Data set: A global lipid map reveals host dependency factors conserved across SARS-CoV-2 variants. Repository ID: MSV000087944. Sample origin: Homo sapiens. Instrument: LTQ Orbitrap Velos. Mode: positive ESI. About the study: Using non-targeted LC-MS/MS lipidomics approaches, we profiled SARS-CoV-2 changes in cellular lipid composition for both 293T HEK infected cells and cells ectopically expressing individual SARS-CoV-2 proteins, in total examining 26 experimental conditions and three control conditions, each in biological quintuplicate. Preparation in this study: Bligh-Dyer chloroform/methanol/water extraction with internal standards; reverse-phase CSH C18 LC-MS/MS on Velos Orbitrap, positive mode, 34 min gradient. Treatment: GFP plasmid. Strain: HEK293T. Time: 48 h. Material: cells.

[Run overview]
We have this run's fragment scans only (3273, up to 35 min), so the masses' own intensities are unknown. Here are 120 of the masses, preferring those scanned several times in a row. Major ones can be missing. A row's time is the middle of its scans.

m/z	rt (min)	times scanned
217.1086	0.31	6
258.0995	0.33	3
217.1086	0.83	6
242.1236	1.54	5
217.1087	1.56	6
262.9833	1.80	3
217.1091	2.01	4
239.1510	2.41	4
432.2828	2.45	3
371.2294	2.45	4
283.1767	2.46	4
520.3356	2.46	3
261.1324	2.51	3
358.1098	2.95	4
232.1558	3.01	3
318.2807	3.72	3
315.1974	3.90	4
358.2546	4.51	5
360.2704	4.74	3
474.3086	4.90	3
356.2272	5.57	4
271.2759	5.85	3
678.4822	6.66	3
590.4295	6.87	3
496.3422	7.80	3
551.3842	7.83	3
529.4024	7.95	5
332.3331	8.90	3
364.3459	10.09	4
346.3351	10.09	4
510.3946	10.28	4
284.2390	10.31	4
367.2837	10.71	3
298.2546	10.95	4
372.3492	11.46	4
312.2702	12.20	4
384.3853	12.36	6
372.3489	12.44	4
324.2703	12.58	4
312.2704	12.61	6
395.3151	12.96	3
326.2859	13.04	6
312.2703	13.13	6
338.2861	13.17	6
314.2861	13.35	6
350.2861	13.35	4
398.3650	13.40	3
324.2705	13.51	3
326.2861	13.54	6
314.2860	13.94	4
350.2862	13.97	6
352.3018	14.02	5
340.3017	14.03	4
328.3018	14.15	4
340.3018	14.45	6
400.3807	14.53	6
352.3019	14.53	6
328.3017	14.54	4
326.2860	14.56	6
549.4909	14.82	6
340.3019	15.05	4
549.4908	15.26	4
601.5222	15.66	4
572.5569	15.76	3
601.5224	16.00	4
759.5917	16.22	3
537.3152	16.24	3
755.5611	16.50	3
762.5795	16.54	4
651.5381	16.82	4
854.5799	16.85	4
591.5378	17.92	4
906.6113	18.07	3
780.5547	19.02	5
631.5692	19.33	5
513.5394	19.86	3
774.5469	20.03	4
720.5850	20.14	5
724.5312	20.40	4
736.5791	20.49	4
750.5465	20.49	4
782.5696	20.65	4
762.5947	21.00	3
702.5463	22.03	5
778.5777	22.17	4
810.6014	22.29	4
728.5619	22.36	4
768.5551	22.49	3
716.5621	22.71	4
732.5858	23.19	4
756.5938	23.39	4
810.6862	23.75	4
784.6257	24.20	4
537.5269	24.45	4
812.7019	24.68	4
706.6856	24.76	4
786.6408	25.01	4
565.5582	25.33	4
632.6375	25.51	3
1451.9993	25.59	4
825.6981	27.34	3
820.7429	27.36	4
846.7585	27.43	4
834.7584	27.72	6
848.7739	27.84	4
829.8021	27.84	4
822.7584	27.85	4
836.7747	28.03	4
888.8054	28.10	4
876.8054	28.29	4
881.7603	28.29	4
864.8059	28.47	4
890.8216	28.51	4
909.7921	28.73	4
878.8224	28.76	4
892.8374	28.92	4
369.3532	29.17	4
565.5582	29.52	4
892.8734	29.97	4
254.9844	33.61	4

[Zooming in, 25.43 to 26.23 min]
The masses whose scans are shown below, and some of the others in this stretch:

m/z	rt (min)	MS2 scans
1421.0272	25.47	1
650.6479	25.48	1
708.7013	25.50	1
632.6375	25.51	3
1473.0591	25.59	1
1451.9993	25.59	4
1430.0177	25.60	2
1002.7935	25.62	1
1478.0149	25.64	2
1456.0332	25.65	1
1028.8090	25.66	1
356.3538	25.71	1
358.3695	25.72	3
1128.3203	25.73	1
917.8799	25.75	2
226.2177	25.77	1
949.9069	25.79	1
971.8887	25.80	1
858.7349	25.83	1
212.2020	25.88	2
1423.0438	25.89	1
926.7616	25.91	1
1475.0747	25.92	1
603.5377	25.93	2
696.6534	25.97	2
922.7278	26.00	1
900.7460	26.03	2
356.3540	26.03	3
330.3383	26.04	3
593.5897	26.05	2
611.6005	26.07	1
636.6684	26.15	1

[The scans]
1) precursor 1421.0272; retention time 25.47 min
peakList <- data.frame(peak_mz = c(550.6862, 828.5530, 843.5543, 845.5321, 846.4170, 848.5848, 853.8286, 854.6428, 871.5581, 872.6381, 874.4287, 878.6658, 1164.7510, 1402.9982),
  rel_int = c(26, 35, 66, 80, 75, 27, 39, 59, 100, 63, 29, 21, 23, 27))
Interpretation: Tentative composition C77H148NO17P2+. This scan alone may not settle the call. Some main peaks are unassigned, so the spectrum may be mixed.

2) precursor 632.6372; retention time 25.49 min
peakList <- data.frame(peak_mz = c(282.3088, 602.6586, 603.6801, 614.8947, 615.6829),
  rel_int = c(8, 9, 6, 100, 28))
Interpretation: Likely inorganic or metal-containing ion.

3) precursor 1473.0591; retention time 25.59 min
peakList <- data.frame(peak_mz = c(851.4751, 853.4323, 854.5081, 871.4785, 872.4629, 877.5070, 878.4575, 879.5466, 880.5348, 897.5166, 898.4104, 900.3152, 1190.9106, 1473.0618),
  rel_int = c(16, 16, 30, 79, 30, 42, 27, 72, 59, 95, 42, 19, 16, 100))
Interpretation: Tentative composition C81H152NO17P2+. Some main peaks are unassigned, so the spectrum may be mixed.

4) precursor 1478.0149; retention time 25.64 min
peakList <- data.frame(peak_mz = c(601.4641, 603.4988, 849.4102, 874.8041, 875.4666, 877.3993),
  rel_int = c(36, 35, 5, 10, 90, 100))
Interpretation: Tentative composition C81H148NaO17P2+. This scan alone may not settle the call. Some main peaks are unassigned, so the spectrum may be mixed.

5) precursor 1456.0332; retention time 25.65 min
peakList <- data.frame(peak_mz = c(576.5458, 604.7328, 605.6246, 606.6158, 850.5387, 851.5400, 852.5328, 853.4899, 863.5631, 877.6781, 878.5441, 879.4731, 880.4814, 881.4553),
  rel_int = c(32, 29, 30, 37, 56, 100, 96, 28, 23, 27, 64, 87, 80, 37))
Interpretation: Tentative composition C81H149O17P2+. This ion alone may not settle the call. Some main peaks are unassigned, so the spectrum may be mixed.

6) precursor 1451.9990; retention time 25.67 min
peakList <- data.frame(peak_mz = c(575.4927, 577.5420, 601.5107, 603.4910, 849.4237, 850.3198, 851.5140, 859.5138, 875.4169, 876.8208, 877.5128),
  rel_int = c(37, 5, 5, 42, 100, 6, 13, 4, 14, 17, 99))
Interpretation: Tentative composition C79H146NaO17P2+. This scan alone may not settle the call. Some main peaks are unassigned, so the spectrum may be mixed.

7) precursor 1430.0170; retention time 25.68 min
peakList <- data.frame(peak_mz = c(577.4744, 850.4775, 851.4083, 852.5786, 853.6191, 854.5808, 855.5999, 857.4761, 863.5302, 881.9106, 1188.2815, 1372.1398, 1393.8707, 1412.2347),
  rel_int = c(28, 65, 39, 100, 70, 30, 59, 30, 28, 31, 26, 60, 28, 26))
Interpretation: Tentative composition C79H147O17P2+. This ion alone may not settle the call. Some main peaks are unassigned, so the spectrum may be mixed.

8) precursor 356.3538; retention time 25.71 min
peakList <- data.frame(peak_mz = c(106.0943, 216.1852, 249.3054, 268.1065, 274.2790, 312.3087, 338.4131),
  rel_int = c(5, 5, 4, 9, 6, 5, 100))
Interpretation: Tentative composition C22H46NO2+. Some main peaks are unassigned, so the spectrum may be mixed.

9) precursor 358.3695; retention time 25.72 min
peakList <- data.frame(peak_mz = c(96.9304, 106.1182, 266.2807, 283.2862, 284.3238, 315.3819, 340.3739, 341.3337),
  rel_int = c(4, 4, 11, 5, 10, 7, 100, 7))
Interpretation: Tentative composition C22H48NO2+.

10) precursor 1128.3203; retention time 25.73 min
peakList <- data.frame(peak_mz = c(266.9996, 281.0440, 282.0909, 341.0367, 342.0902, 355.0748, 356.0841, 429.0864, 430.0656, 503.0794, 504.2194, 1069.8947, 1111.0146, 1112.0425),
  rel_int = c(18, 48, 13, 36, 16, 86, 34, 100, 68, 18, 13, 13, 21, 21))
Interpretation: Likely siloxane background ion. This scan alone may not settle the call.

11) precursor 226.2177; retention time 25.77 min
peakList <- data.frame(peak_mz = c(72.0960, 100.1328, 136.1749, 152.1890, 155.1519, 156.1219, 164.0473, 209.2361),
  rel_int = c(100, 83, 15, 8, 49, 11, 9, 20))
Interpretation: Tentative composition C14H28NO+. This scan alone may not settle the call. Some main peaks are unassigned, so the spectrum may be mixed.

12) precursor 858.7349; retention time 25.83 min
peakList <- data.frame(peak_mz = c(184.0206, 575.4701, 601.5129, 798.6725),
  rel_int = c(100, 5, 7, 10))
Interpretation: Tentative composition C50H101NO7P+. This scan alone may not settle the call. Some main peaks are unassigned, so the spectrum may be mixed.

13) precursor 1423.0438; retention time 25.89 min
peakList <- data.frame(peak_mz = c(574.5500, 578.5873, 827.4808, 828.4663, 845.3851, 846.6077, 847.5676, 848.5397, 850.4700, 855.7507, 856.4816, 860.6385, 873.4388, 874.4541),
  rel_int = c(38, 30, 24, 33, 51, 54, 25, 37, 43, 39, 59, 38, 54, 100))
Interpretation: Tentative composition C77H150NO17P2+. Some main peaks are unassigned, so the spectrum may be mixed.

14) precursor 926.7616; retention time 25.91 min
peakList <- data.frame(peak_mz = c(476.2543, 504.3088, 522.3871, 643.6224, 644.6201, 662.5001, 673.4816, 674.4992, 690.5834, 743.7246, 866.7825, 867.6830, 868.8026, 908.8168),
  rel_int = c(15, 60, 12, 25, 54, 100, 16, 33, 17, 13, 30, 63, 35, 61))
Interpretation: Tentative composition C54H105NO8P+. This ion alone may not settle the call.

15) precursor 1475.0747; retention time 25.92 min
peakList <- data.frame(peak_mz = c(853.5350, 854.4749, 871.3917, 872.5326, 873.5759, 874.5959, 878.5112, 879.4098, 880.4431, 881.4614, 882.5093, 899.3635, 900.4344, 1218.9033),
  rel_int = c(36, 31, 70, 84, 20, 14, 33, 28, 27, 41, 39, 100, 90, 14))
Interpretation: Tentative composition C81H154NO17P2+. This scan alone may not settle the call. Some main peaks are unassigned, so the spectrum may be mixed.

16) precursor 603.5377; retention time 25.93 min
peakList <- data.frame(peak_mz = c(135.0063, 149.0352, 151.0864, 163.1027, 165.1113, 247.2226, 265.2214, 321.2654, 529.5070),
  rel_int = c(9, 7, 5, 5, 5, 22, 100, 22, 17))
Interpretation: Tentative composition C39H71O4+. This scan alone may not settle the call. Some main peaks are unassigned, so the spectrum may be mixed.

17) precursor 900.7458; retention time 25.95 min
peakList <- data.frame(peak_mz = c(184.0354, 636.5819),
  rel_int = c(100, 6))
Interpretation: Tentative composition C52H103NO8P+. This scan alone may not settle the call.

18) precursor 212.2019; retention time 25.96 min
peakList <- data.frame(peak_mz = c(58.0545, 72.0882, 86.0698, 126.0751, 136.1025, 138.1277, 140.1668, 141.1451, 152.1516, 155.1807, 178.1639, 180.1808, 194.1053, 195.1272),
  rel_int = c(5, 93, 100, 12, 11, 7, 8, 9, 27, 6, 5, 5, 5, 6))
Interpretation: The ion is C13H26NO+. This scan alone may not settle the call. Some main peaks are unassigned, so the spectrum may be mixed.

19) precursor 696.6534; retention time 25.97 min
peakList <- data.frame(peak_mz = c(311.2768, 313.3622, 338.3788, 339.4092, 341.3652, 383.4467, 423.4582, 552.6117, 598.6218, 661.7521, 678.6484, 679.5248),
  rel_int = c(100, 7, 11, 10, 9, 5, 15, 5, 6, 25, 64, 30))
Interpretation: The ion is C43H86NO5+. Some main peaks are unassigned, so the spectrum may be mixed.

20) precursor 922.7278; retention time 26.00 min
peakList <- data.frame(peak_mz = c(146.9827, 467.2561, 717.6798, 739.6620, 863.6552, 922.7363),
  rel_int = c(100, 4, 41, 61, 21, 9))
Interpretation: Likely the lipid PC 44:1 (C52H102NO8P, [M+Na]+). This ion alone may not settle the call.
Assigned peaks: 922.7363 = C52H102NNaO8P+ precursor; 863.6552 = C49H93NaO8P+ loss of C3H9N; 467.2561 = C23H41NaO6P+; 146.9827 = C2H5NaO4P+

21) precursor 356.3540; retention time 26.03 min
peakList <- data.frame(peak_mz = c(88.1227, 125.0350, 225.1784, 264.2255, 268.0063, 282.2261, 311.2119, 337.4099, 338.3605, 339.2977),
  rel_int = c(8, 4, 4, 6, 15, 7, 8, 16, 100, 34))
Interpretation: Tentative composition C22H46NO2+. Some main peaks are unassigned, so the spectrum may be mixed.

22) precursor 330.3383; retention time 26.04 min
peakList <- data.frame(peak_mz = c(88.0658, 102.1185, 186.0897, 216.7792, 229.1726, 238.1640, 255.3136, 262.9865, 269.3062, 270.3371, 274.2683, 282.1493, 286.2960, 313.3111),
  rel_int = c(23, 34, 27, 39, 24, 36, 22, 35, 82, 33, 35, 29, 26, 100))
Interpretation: The ion is C20H44NO2+. Some main peaks are unassigned, so the spectrum may be mixed.

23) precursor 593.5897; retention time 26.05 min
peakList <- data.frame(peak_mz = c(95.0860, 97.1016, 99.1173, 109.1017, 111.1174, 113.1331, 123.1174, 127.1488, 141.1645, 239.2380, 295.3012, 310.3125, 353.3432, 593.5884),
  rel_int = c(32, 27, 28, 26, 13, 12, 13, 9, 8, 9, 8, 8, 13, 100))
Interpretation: Tentative composition C39H77O3+. This ion alone may not settle the call.
Assigned peaks: 593.5884 = C39H77O3+ precursor; 353.3432 = C23H45O2+; 295.3012 = C20H39O+; 239.2380 = C16H31O+; 141.1645 = C10H21+; 127.1488 = C9H19+; 123.1174 = C9H15+; 113.1331 = C8H17+; 111.1174 = C8H15+; 109.1017 = C8H13+; 99.1173 = C7H15+; 97.1016 = C7H13+; 95.0860 = C7H11+

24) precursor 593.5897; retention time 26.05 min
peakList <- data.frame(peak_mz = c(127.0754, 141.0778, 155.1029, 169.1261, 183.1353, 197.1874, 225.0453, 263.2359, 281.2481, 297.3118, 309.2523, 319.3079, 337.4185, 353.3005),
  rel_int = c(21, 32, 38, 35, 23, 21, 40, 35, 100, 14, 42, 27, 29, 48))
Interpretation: Tentative composition C39H77O3+. This ion alone may not settle the call. Some main peaks are unassigned, so the spectrum may be mixed.

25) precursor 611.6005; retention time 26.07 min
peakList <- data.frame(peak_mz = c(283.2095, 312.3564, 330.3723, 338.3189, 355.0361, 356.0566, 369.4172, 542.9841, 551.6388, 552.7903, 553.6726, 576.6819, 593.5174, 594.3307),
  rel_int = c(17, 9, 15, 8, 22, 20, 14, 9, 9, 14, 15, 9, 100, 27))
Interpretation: Tentative composition C39H79O4+. This scan alone may not settle the call. Some main peaks are unassigned, so the spectrum may be mixed.

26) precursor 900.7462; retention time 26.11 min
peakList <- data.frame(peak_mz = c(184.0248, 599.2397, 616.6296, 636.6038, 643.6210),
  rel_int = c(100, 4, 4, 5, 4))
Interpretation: Elutes with scan 20, and together they fit one molecule, C52H102NO8P, as [M+Na]+ there and [M+H]+ here. Likely the lipid PC 44:1 (C52H102NO8P, [M+H]+). This scan alone may not settle the call.
Assigned peaks: 184.0248 = C7H6NO5+

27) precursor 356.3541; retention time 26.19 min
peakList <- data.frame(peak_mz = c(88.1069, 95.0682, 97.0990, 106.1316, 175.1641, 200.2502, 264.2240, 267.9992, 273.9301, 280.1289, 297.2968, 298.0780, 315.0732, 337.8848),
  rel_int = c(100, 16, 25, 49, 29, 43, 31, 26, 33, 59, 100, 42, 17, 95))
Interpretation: The ion is C22H46NO2+. Some main peaks are unassigned, so the spectrum may be mixed.

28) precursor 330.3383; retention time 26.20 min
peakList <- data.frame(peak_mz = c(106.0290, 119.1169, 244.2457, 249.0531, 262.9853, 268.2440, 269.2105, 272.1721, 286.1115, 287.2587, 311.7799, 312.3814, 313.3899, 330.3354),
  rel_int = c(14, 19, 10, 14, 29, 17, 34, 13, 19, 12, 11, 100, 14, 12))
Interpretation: Tentative composition C20H44NO2+. Some main peaks are unassigned, so the spectrum may be mixed.

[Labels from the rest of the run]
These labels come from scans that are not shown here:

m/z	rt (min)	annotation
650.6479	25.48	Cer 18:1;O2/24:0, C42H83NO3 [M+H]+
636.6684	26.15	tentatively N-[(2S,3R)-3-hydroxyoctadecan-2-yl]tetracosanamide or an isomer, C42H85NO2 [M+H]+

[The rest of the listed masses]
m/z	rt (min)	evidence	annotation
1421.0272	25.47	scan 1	tentatively C77H148NO17P2+ (the spectrum may be mixed)
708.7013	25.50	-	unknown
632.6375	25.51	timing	probably [M+H-H2O]+ of the molecule that gives 650.6479 (Cer 18:1;O2/24:0)
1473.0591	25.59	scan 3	tentatively C81H152NO17P2+ (the spectrum may be mixed)
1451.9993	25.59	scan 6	tentatively C79H146NaO17P2+ (the spectrum may be mixed)
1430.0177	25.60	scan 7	tentatively C79H147O17P2+ (the spectrum may be mixed)
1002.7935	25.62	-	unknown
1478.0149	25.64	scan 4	tentatively C81H148NaO17P2+ (the spectrum may be mixed)
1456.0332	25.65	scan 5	tentatively C81H149O17P2+ (the spectrum may be mixed)
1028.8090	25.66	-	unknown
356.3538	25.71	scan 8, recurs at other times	tentatively C22H46NO2+ (the spectrum may be mixed) (perhaps background, or a peak's tail)
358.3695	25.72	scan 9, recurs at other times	tentatively C22H48NO2+ (perhaps background, or a peak's tail)
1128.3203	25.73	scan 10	probably a siloxane background ion
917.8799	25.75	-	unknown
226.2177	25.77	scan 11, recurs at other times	tentatively C14H28NO+ (the spectrum may be mixed) (perhaps background, or a peak's tail)
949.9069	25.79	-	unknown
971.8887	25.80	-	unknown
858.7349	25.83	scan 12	tentatively C50H101NO7P+ (the spectrum may be mixed)
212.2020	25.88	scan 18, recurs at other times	probably C13H26NO+ (the spectrum may be mixed) (perhaps background, or a peak's tail)
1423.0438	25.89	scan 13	tentatively C77H150NO17P2+ (the spectrum may be mixed)
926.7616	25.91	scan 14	tentatively C54H105NO8P+
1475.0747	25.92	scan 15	tentatively C81H154NO17P2+ (the spectrum may be mixed)
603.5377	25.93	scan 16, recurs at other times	tentatively C39H71O4+ (the spectrum may be mixed) (perhaps background, or a peak's tail)
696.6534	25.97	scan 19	probably C43H86NO5+ (the spectrum may be mixed)
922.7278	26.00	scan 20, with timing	probably [M+Na]+ of the molecule that gives 900.7460 (likely PC 44:1)
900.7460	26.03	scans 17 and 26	likely PC 44:1, C52H102NO8P [M+H]+
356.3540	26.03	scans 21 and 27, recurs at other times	tentatively C22H46NO2+ (the spectrum may be mixed) (perhaps background, or a peak's tail)
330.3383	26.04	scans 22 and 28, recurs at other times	probably C20H44NO2+ (the spectrum may be mixed) (perhaps background, or a peak's tail)
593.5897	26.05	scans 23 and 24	tentatively C39H77O3+
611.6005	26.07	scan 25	tentatively C39H79O4+ (the spectrum may be mixed)

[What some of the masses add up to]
- At 25.48 min, 2 masses probably come from one molecule, Cer 18:1;O2/24:0 (C42H83NO3): 650.6479 [M+H]+ and 632.6375 [M+H-H2O]+.
- At 26.03 min, 2 masses probably come from one molecule, likely PC 44:1 (C52H102NO8P): 900.7460 [M+H]+ and 922.7278 [M+Na]+.